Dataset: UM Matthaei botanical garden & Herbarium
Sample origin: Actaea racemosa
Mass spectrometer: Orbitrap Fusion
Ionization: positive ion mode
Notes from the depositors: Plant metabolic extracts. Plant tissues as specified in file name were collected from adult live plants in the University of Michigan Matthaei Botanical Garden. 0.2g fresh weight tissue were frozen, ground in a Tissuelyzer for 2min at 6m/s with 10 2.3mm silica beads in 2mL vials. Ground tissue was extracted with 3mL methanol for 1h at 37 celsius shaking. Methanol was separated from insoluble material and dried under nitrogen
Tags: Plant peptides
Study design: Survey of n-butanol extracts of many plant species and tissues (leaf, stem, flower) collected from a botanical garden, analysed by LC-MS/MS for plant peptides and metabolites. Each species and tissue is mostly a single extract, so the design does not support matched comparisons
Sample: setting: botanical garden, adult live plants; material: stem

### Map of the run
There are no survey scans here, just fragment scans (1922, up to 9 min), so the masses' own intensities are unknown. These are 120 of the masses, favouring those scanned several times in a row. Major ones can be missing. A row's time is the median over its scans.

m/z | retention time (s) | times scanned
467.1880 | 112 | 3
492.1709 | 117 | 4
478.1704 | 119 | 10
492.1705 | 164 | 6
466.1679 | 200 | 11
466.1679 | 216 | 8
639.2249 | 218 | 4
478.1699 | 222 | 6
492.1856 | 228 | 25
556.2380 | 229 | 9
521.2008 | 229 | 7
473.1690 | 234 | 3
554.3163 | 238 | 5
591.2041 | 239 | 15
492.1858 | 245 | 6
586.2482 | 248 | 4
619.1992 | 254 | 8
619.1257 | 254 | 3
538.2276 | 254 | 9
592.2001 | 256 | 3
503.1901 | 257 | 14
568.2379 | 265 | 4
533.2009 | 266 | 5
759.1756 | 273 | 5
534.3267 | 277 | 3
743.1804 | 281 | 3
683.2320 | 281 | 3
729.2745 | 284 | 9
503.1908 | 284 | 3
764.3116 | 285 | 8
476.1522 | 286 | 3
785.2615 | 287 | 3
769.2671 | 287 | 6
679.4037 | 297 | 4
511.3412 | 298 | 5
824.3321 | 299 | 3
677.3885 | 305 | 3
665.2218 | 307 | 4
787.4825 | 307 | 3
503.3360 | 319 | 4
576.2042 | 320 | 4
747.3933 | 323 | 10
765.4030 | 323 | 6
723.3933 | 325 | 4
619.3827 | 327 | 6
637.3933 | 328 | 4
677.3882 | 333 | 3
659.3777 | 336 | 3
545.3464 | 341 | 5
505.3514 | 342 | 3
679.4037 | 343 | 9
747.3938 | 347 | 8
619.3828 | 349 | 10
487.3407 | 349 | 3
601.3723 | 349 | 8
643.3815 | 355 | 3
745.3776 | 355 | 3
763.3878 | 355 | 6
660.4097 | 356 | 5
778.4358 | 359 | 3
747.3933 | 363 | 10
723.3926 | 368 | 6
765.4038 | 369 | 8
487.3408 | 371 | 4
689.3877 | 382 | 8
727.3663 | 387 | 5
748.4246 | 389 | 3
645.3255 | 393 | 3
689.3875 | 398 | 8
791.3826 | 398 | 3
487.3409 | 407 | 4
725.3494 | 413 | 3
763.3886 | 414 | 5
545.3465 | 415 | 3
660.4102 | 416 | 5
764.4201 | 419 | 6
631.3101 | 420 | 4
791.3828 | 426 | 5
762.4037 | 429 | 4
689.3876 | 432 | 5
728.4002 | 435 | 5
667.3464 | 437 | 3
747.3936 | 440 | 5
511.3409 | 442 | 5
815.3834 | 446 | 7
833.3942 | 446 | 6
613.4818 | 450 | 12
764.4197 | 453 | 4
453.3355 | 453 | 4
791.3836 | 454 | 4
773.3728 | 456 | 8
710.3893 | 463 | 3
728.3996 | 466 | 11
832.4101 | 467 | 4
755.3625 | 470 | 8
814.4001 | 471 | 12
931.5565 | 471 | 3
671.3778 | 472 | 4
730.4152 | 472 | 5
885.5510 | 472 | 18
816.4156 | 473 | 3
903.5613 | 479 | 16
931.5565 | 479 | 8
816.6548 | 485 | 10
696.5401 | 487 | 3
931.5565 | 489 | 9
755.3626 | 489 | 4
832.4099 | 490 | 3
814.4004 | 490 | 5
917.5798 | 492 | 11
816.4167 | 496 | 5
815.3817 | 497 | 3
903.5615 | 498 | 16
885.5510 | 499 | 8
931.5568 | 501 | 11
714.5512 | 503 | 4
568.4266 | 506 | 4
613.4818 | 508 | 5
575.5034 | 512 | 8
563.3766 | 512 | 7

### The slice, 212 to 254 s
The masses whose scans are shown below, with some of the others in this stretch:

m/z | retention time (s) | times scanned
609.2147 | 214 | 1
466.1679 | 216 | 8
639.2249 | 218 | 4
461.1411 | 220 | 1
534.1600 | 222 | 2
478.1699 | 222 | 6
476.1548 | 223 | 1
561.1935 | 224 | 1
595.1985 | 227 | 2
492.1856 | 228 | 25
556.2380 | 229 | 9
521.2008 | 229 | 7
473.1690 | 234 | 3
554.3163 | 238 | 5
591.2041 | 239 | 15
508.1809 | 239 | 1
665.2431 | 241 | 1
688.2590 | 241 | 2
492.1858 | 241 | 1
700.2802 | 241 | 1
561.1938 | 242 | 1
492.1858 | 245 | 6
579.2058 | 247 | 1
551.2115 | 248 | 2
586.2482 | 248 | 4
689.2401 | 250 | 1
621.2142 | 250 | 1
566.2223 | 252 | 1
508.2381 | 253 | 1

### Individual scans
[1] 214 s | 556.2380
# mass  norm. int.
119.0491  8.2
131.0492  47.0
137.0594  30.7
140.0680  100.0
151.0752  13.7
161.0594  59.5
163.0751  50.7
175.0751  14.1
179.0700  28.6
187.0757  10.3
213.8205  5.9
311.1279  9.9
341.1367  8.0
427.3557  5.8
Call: Ion formula C26H38NO12+; adduct and structure open.
Annotated peaks: 119.0491: C8H7O+; 131.0492: C9H7O+; 137.0594: C8H9O2+; 151.0752: C9H11O2+; 161.0594: C10H9O2+; 163.0751: C10H11O2+; 175.0751: C11H11O2+; 179.0700: C10H11O3+; 187.0757: C12H11O2+

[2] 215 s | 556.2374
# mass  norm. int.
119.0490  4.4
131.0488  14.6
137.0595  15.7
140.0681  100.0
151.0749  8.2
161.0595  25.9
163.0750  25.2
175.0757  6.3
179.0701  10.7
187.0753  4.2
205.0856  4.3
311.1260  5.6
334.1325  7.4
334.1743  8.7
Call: Ion formula C26H38NO12+; adduct and structure open. Much of the strong signal is not assigned to this ion.

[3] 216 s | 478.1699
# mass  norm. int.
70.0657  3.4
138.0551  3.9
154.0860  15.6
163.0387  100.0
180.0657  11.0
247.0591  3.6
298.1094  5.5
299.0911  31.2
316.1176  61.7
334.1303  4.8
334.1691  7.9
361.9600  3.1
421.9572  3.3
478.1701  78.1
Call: Likely formula C23H27NO10 ([M+H]+, ion C23H28NO10+).
Candidates for C23H27NO10 [M+H]+, with the chance of each: 8% O=C(C=Cc1ccc(O)c(O)c1)NCCc1ccc(OC2OC(CO)C(O)C(O)C2O)c(O)c1 (in silico); 4% O=C(C=Cc1ccc(O)c(OC2OC(CO)C(O)C(O)C2O)c1)NCCc1ccc(O)c(O)c1 (in silico); 88% something else
Annotated peaks: 154.0860: C8H12NO2+; 163.0387: C9H7O3+; 180.0657: C9H10NO3+; 299.0911: C17H15O5+; 316.1176: C17H18NO5+; 334.1303: C17H20NO6+; 478.1701: C23H28NO10+ (precursor)

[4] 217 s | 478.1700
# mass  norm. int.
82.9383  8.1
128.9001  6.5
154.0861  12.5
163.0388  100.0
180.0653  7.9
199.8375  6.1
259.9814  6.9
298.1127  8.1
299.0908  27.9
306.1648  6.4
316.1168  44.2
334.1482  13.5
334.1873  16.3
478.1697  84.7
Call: Likely formula C23H27NO10 ([M+H]+, ion C23H28NO10+).
Candidates for C23H27NO10 [M+H]+, with the chance of each: 8% O=C(C=Cc1ccc(O)c(O)c1)NCCc1ccc(OC2OC(CO)C(O)C(O)C2O)c(O)c1 (in silico); 4% O=C(C=Cc1ccc(O)c(OC2OC(CO)C(O)C(O)C2O)c1)NCCc1ccc(O)c(O)c1 (in silico); 88% something else
Annotated peaks: 154.0861: C8H12NO2+; 163.0388: C9H7O3+; 180.0653: C9H10NO3+; 298.1127: C10H20NO9+; 299.0908: C17H15O5+; 316.1168: C17H18NO5+; 478.1697: C23H28NO10+ (precursor)

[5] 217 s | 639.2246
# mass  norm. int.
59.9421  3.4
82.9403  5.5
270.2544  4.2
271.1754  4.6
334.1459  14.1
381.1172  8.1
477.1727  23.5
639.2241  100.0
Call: Likely formula C28H40O15 ([M+Na]+, ion C28H40NaO15+). This scan alone may not settle the call.
Candidates for C28H40O15 [M+Na]+, with the chance of each: 13% COc1cc(CC(O)CO)cc(OC)c1OC(CO)C(O)c1cc(OC)c(OC2OC(CO)C(O)C(O)C2O)c(OC)c1 (in silico); 87% something else
Annotated peaks: 477.1727: C22H30NaO10+; 639.2241: C28H40NaO15+ (precursor)

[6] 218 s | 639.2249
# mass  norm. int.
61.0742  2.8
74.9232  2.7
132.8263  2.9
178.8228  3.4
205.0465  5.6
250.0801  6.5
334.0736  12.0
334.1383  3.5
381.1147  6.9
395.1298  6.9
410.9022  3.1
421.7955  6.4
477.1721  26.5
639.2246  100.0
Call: Likely formula C28H40O15 ([M+Na]+, ion C28H40NaO15+).
Candidates for C28H40O15 [M+Na]+, with the chance of each: 15% COc1cc(CC(O)CO)cc(OC)c1OC(CO)C(O)c1cc(OC)c(OC2OC(CO)C(O)C(O)C2O)c(OC)c1 (in silico); 85% something else
Annotated peaks: 205.0465: C9H10NaO4+; 334.1383: C16H23NaO6+•; 381.1147: C16H22NaO9+; 395.1298: C17H24NaO9+; 477.1721: C22H30NaO10+; 639.2246: C28H40NaO15+ (precursor)

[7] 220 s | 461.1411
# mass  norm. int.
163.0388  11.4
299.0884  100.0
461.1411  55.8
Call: Best ion formula, uncertain: C21H26NaO10+.
Candidates for C21H26O10 [M+Na]+, with the chance of each: 9% CCC=CCCOc1ccc2c(OC3OC(CO)C(O)C(O)C3O)c(O)c(=O)oc2c1; 3% CCC=CCCOc1c(O)c(=O)oc2cc(OC3OC(CO)C(O)C(O)C3O)ccc12; 3% CCC=CCCOc1ccc2c(O)c(OC3OC(CO)C(O)C(O)C3O)c(=O)oc2c1; 85% something else
Annotated peaks: 163.0388: C9H7O3+; 299.0884: C15H16NaO5+; 461.1411: C21H26NaO10+ (precursor)

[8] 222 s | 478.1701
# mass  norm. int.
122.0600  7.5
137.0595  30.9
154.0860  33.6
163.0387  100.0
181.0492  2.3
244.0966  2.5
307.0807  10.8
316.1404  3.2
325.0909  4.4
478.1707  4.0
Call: Likely formula C23H27NO10 ([M+H]+, ion C23H28NO10+). Likely class: Organooxygen compounds.
Candidates for C23H27NO10 [M+H]+, with the chance of each: 13% NCCc1ccc(OC2OC(COC(=O)C=Cc3ccc(O)c(O)c3)C(O)C(O)C2O)c(O)c1 (in silico); 6% NCCc1ccc(O)c(OC2OC(COC(=O)C=Cc3ccc(O)c(O)c3)C(O)C(O)C2O)c1 (in silico); 81% something else
Annotated peaks: 122.0600: C7H8NO+; 137.0595: C8H9O2+; 154.0860: C8H12NO2+; 163.0387: C9H7O3+; 307.0807: C15H15O7+; 325.0909: C15H17O8+; 478.1707: C23H28NO10+ (precursor)

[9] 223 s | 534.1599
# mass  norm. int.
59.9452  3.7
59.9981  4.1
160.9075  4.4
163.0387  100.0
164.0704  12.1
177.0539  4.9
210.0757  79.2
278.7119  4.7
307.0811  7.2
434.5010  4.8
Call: Likely formula C25H27NO12 ([M+H]+, ion C25H28NO12+). Likely class: Organooxygen compounds.
Annotated peaks: 163.0387: C9H7O3+; 164.0704: C9H10NO2+; 177.0539: C10H9O3+; 210.0757: C10H12NO4+; 307.0811: C15H15O7+

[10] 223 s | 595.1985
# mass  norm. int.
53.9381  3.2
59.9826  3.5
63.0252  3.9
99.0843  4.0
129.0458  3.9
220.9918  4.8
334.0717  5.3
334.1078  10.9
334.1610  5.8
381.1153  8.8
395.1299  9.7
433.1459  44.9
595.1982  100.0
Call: Best ion formula, uncertain: C26H36NaO14+. Another ion of the same compound would help confirm this.
Annotated peaks: 381.1153: C16H22NaO9+; 395.1299: C17H24NaO9+; 433.1459: C20H26NaO9+; 595.1982: C26H36NaO14+ (precursor)

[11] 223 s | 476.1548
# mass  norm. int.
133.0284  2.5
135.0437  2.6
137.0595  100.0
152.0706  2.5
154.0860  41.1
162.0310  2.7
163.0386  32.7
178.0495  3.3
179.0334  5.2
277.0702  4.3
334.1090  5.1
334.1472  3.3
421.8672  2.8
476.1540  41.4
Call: Level 4: C23H26NO10+.
Annotated peaks: 137.0595: C8H9O2+; 154.0860: C8H12NO2+; 163.0386: C9H7O3+; 179.0334: C9H7O4+; 277.0702: C14H13O6+; 334.1090: C20H16NO4+; 476.1540: C23H26NO10+ (precursor)

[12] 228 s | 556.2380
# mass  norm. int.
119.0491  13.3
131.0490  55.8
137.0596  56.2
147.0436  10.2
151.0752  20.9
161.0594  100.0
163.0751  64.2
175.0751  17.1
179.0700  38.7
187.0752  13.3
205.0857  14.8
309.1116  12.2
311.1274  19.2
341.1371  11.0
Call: Tentatively COc1cc(C(OC2OC(CO)C(O)C(O)C2O)C(CO)Oc2ccc(C=CCO)cc2OC)ccc1O or a related isomer (C26H34O12, [M+NH4]+).
Annotated peaks: 119.0491: C8H7O+; 131.0490: C9H7O+; 137.0596: C8H9O2+; 147.0436: C9H7O2+; 151.0752: C9H11O2+; 161.0594: C10H9O2+; 163.0751: C10H11O2+; 175.0751: C11H11O2+; 179.0700: C10H11O3+; 187.0752: C12H11O2+; 205.0857: C12H13O3+

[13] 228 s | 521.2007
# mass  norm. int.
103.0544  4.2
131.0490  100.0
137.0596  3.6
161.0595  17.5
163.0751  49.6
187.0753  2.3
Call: Appears at about the same time as scan 12, and together they fit one molecule, C26H34O12, as [M+NH4]+ there and [M+H-H2O]+ here. So this ion is probably C26H33O11+.
Annotated peaks: 103.0544: C8H7+; 131.0490: C9H7O+; 161.0595: C10H9O2+; 163.0751: C10H11O2+

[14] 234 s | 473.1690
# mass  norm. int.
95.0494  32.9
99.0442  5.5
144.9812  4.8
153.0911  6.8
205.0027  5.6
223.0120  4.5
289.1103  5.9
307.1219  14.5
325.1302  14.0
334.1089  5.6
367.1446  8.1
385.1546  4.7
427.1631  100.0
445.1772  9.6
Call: Mass differences fit CH2O2 to 427.1631. By mass alone: 99.0442 C5H7O2+, 95.0494 C6H7O+. No formula scored well. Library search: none.

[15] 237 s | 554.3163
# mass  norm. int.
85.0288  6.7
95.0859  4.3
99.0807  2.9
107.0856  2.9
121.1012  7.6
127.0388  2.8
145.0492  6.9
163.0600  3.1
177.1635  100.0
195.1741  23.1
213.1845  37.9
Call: Likely formula C25H44O12 ([M+NH4]+, ion C25H48NO12+).
Annotated peaks: 85.0288: C4H5O2+; 95.0859: C7H11+; 145.0492: C6H9O4+; 177.1635: C13H21+; 195.1741: C13H23O+; 213.1845: C13H25O2+

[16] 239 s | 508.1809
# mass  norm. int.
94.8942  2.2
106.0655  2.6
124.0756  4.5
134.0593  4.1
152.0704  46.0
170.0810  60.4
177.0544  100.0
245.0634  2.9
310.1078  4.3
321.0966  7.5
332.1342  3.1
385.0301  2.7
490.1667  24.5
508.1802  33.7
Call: Likely formula C24H29NO11 ([M+H]+, ion C24H30NO11+).
Candidates for C24H29NO11 [M+H]+, with the chance of each: 17% COc1cc(C=CC(=O)OCC2OC(OCc3cnc(C)c(O)c3CO)C(O)C(O)C2O)ccc1O (in silico); 83% something else
Annotated peaks: 124.0756: C7H10NO+; 134.0593: C8H8NO+; 152.0704: C8H10NO2+; 170.0810: C8H12NO3+; 177.0544: C10H9O3+; 310.1078: C18H16NO4+; 321.0966: C16H17O7+; 508.1802: C24H30NO11+ (precursor)

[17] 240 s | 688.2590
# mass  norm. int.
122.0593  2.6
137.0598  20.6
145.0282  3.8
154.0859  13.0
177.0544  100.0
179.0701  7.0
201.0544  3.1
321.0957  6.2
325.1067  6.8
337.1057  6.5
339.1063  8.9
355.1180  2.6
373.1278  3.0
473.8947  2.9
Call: Tentative formulas, best first: C34H42NO14+ 0.37. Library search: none.

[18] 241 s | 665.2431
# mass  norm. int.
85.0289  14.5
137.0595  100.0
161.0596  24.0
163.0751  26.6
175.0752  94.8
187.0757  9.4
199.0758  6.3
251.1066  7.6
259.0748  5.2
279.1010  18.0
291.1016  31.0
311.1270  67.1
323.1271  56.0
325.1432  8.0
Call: Ion formula C32H41O15+; adduct and structure open. Likely class: 2-arylbenzofuran flavonoids.
Annotated peaks: 85.0289: C4H5O2+; 137.0595: C8H9O2+; 161.0596: C10H9O2+; 163.0751: C10H11O2+; 175.0752: C11H11O2+; 187.0757: C12H11O2+; 199.0758: C13H11O2+; 251.1066: C17H15O2+; 259.0748: C18H11O2+; 279.1010: C18H15O3+; 291.1016: C19H15O3+; 311.1270: C19H19O4+; 323.1271: C20H19O4+; 325.1432: C20H21O4+

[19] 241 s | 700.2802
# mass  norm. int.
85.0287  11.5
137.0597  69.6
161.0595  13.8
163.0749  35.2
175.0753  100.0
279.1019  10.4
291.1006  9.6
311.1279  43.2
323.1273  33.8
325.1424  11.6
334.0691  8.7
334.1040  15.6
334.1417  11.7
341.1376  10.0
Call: Tentatively COc1cc(C2Oc3c(OC)cc(C=CCOC4OC(CO)C(O)C(O)C4O)cc3C2CO)ccc1OC1OC(CO)C(O)C(O)C1O or a related isomer (C32H42O16, [M+NH4]+). Likely class: 2-arylbenzofuran flavonoids.
Annotated peaks: 85.0287: C4H5O2+; 137.0597: C8H9O2+; 161.0595: C10H9O2+; 163.0749: C10H11O2+; 175.0753: C11H11O2+; 279.1019: C18H15O3+; 291.1006: C19H15O3+; 311.1279: C19H19O4+; 323.1273: C20H19O4+; 325.1424: C20H21O4+; 334.1040: C17H18O7+•; 334.1417: C18H22O6+•; 341.1376: C20H21O5+

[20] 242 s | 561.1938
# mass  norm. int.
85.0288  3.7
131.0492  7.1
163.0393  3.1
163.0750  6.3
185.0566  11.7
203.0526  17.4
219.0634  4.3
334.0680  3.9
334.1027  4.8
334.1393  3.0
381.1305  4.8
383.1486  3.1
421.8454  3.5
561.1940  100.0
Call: Likely formula C26H34O12 ([M+Na]+, ion C26H34NaO12+).
Candidates for C26H34O12 [M+Na]+, with the chance of each: 13% COc1cc(C(O)C(CO)Oc2ccc(C=CCOC3OC(CO)C(O)C(O)C3O)cc2OC)ccc1O; 5% COc1cc(C(OC2OC(CO)C(O)C(O)C2O)C(CO)Oc2ccc(C=CCO)cc2OC)ccc1O; 82% something else
Annotated peaks: 85.0288: C4H5O2+; 131.0492: C9H7O+; 163.0393: C9H7O3+; 163.0750: C10H11O2+; 185.0566: C10H10NaO2+; 203.0526: C6H12NaO6+; 219.0634: C10H12NaO4+; 334.1027: C15H19NaO7+•; 334.1393: C16H23NaO6+•; 381.1305: C20H22NaO6+; 561.1940: C26H34NaO12+ (precursor)

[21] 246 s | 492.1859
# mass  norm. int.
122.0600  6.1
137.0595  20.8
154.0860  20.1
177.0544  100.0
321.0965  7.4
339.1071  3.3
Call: Likely formula C24H29NO10 ([M+H]+, ion C24H30NO10+).
Annotated peaks: 122.0600: C7H8NO+; 137.0595: C8H9O2+; 154.0860: C8H12NO2+; 177.0544: C10H9O3+; 321.0965: C16H17O7+

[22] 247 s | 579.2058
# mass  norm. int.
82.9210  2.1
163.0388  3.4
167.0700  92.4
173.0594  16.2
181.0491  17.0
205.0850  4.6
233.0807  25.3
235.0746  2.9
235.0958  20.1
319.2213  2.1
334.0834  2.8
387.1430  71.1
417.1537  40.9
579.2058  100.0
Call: Ion formula C28H35O13+; adduct and structure open.
Candidates for C28H36O14 [M+H-H2O]+, with the chance of each: 15% COc1cc(C2OCC3(OC4OC(CO)C(O)C(O)C4O)C(c4cc(OC)c(O)c(OC)c4)OCC23)cc(OC)c1O; 85% something else
Annotated peaks: 167.0700: C9H11O3+; 173.0594: C11H9O2+; 181.0491: C9H9O4+; 233.0807: C13H13O4+; 235.0958: C13H15O4+; 387.1430: C21H23O7+; 417.1537: C22H25O8+; 579.2058: C28H35O13+ (precursor)

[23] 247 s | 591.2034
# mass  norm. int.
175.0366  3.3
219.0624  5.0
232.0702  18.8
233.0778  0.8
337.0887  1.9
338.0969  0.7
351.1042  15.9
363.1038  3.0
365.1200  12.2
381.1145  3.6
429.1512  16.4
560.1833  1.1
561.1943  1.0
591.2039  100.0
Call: Tentatively Citrusin B, COc1cc(C(O)C(CO)Oc2c(OC)cc(C=CCO)cc2OC)ccc1OC1OC(CO)C(O)C(O)C1O or a related isomer (C27H36O13, [M+Na]+). Likely class: Lignan glycosides.
Annotated peaks: 175.0366: C8H8NaO3+; 219.0624: C10H12NaO4+; 232.0702: C11H13NaO4+•; 233.0778: C11H14NaO4+; 337.0887: C14H18NaO8+; 351.1042: C15H20NaO8+; 363.1038: C16H20NaO8+; 365.1200: C16H22NaO8+; 381.1145: C16H22NaO9+; 429.1512: C21H26NaO8+; 561.1943: C26H34NaO12+; 591.2039: C27H36NaO13+ (precursor)

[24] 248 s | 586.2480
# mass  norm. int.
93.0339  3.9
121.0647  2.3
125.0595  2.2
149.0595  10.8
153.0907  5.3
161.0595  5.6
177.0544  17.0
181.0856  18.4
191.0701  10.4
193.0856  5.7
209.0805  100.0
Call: Tentatively Citrusin B, COc1cc(C(O)C(CO)Oc2c(OC)cc(C=CCO)cc2OC)ccc1OC1OC(CO)C(O)C(O)C1O or a related isomer (C27H36O13, [M+NH4]+).
Candidates for C27H36O13 [M+NH4]+, with the chance of each: 30% Citrusin B, COc1cc(C(O)C(CO)Oc2c(OC)cc(C=CCO)cc2OC)ccc1OC1OC(CO)C(O)C(O)C1O; 11% Guaiacylglycerol beta-sinapyl ether 7-O-glucoside, COc1cc(C(OC2OC(CO)C(O)C(O)C2O)C(CO)Oc2c(OC)cc(C=CCO)cc2OC)ccc1O; 3% COc1cc(C(O)C(CO)Oc2c(OC)cc(C=CCOC3OC(CO)C(O)C(O)C3O)cc2OC)ccc1O; 56% something else
Annotated peaks: 149.0595: C9H9O2+; 153.0907: C9H13O2+; 161.0595: C10H9O2+; 177.0544: C10H9O3+; 181.0856: C10H13O3+; 191.0701: C11H11O3+; 193.0856: C11H13O3+; 209.0805: C11H13O4+

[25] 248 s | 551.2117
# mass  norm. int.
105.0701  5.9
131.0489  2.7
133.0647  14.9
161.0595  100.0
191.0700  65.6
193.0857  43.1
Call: Comes out with scan 24, and the two masses fit one molecule, C27H36O13, as [M+NH4]+ there and [M+H-H2O]+ here. That would make the ion C27H35O12+.
Annotated peaks: 105.0701: C8H9+; 131.0489: C9H7O+; 133.0647: C9H9O+; 161.0595: C10H9O2+; 191.0700: C11H11O3+; 193.0857: C11H13O3+

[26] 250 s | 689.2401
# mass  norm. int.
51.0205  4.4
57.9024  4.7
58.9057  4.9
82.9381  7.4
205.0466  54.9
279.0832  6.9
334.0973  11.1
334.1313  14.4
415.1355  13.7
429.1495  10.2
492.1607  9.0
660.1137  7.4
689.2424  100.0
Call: Likely formula C32H42O15 ([M+Na]+, ion C32H42NaO15+). This scan alone may not settle the call.
Annotated peaks: 205.0466: C9H10NaO4+; 279.0832: C12H16NaO6+; 415.1355: C20H24NaO8+; 689.2424: C32H42NaO15+ (precursor)

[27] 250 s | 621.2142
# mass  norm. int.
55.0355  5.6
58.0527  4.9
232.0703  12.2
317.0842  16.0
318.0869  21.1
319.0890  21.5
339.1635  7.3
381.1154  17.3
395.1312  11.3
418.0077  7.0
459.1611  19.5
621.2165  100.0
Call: Tentatively COc1cc(C(O)C(COC2OC(CO)C(O)C(O)C2O)Oc2c(OC)cc(C=CCO)cc2OC)cc(OC)c1O or a related isomer (C28H38O14, [M+Na]+).
Candidates for C28H38O14 [M+Na]+, with the chance of each: 14% COc1cc(C(O)C(COC2OC(CO)C(O)C(O)C2O)Oc2c(OC)cc(C=CCO)cc2OC)cc(OC)c1O; 3% COc1cc(C=CCO)cc(OC)c1OC(CO)C(O)c1cc(OC)c(OC2OC(CO)C(O)C(O)C2O)c(OC)c1; 83% something else
Annotated peaks: 232.0703: C11H13NaO4+•; 317.0842: C11H18NaO9+; 319.0890: C9H19O12+; 381.1154: C16H22NaO9+; 395.1312: C17H24NaO9+; 459.1611: C22H28NaO9+; 621.2165: C28H38NaO14+ (precursor)

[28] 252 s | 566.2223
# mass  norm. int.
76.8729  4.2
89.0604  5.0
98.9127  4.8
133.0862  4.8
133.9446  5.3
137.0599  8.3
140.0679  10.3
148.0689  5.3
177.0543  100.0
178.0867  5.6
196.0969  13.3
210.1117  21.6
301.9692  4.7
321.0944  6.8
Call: Best ion formula, uncertain: C27H36NO12+.
Annotated peaks: 89.0604: C4H9O2+; 133.0862: C6H13O3+; 137.0599: C8H9O2+; 177.0543: C10H9O3+; 178.0867: C10H12NO2+; 196.0969: C10H14NO3+; 210.1117: C11H16NO3+

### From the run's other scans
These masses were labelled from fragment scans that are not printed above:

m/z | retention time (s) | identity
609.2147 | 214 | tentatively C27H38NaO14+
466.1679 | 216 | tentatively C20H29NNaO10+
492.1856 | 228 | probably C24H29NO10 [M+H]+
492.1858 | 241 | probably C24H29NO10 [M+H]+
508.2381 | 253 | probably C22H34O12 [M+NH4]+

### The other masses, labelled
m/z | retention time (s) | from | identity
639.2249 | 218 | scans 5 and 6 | probably C28H40O15 [M+Na]+
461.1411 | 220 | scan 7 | tentatively C21H26NaO10+
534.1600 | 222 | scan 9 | probably C25H27NO12 [M+H]+
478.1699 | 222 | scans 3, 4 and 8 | probably C23H27NO10 [M+H]+
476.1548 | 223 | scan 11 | C23H26NO10+
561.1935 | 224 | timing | probably [M+Na]+ of the molecule that gives 556.2380 (C26H34O12)
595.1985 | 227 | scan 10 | tentatively C26H36NaO14+
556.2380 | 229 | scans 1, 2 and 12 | tentatively COc1cc(C(OC2OC(CO)C(O)C(O)C2O)C(CO)Oc2ccc(C=CCO)cc2OC)ccc1O or an isomer, C26H34O12 [M+NH4]+
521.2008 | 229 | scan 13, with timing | probably [M+H-H2O]+ of the molecule that gives 556.2380 (C26H34O12)
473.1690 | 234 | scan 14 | no label
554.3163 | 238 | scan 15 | probably C25H44O12 [M+NH4]+
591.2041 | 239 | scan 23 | tentatively Citrusin B or an isomer, C27H36O13 [M+Na]+
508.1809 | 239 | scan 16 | probably C24H29NO11 [M+H]+
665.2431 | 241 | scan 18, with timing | probably [M+H-H2O]+ of the molecule that gives 700.2802 (C32H42O16)
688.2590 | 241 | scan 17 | no label
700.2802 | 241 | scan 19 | tentatively COc1cc(C2Oc3c(OC)cc(C=CCOC4OC(CO)C(O)C(O)C4O)cc3C2CO)ccc1OC1OC(CO)C(O)C(O)C1O or an isomer, C32H42O16 [M+NH4]+
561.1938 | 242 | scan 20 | probably C26H34O12 [M+Na]+
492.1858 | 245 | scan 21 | probably C24H29NO10 [M+H]+
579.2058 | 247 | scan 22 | C28H35O13+
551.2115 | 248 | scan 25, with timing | probably [M+H-H2O]+ of the molecule that gives 586.2482 (tentatively Citrusin B or an isomer)
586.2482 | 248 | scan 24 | tentatively Citrusin B or an isomer, C27H36O13 [M+NH4]+
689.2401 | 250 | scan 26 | probably C32H42O15 [M+Na]+
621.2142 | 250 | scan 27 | tentatively COc1cc(C(O)C(COC2OC(CO)C(O)C(O)C2O)Oc2c(OC)cc(C=CCO)cc2OC)cc(OC)c1O or an isomer, C28H38O14 [M+Na]+
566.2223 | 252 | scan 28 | tentatively C27H36NO12+

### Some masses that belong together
- At 229 s, 3 masses probably come from one molecule, tentatively COc1cc(C(OC2OC(CO)C(O)C(O)C2O)C(CO)Oc2ccc(C=CCO)cc2OC)ccc1O or an isomer (C26H34O12): 556.2380 [M+NH4]+, 561.1935 [M+Na]+ and 521.2008 [M+H-H2O]+.
- At 241 s, 2 masses probably come from one molecule, tentatively COc1cc(C2Oc3c(OC)cc(C=CCOC4OC(CO)C(O)C(O)C4O)cc3C2CO)ccc1OC1OC(CO)C(O)C(O)C1O or an isomer (C32H42O16): 700.2802 [M+NH4]+ and 665.2431 [M+H-H2O]+.
- At 248 s, 2 masses probably come from one molecule, tentatively Citrusin B or an isomer (C27H36O13): 586.2482 [M+NH4]+ and 551.2115 [M+H-H2O]+.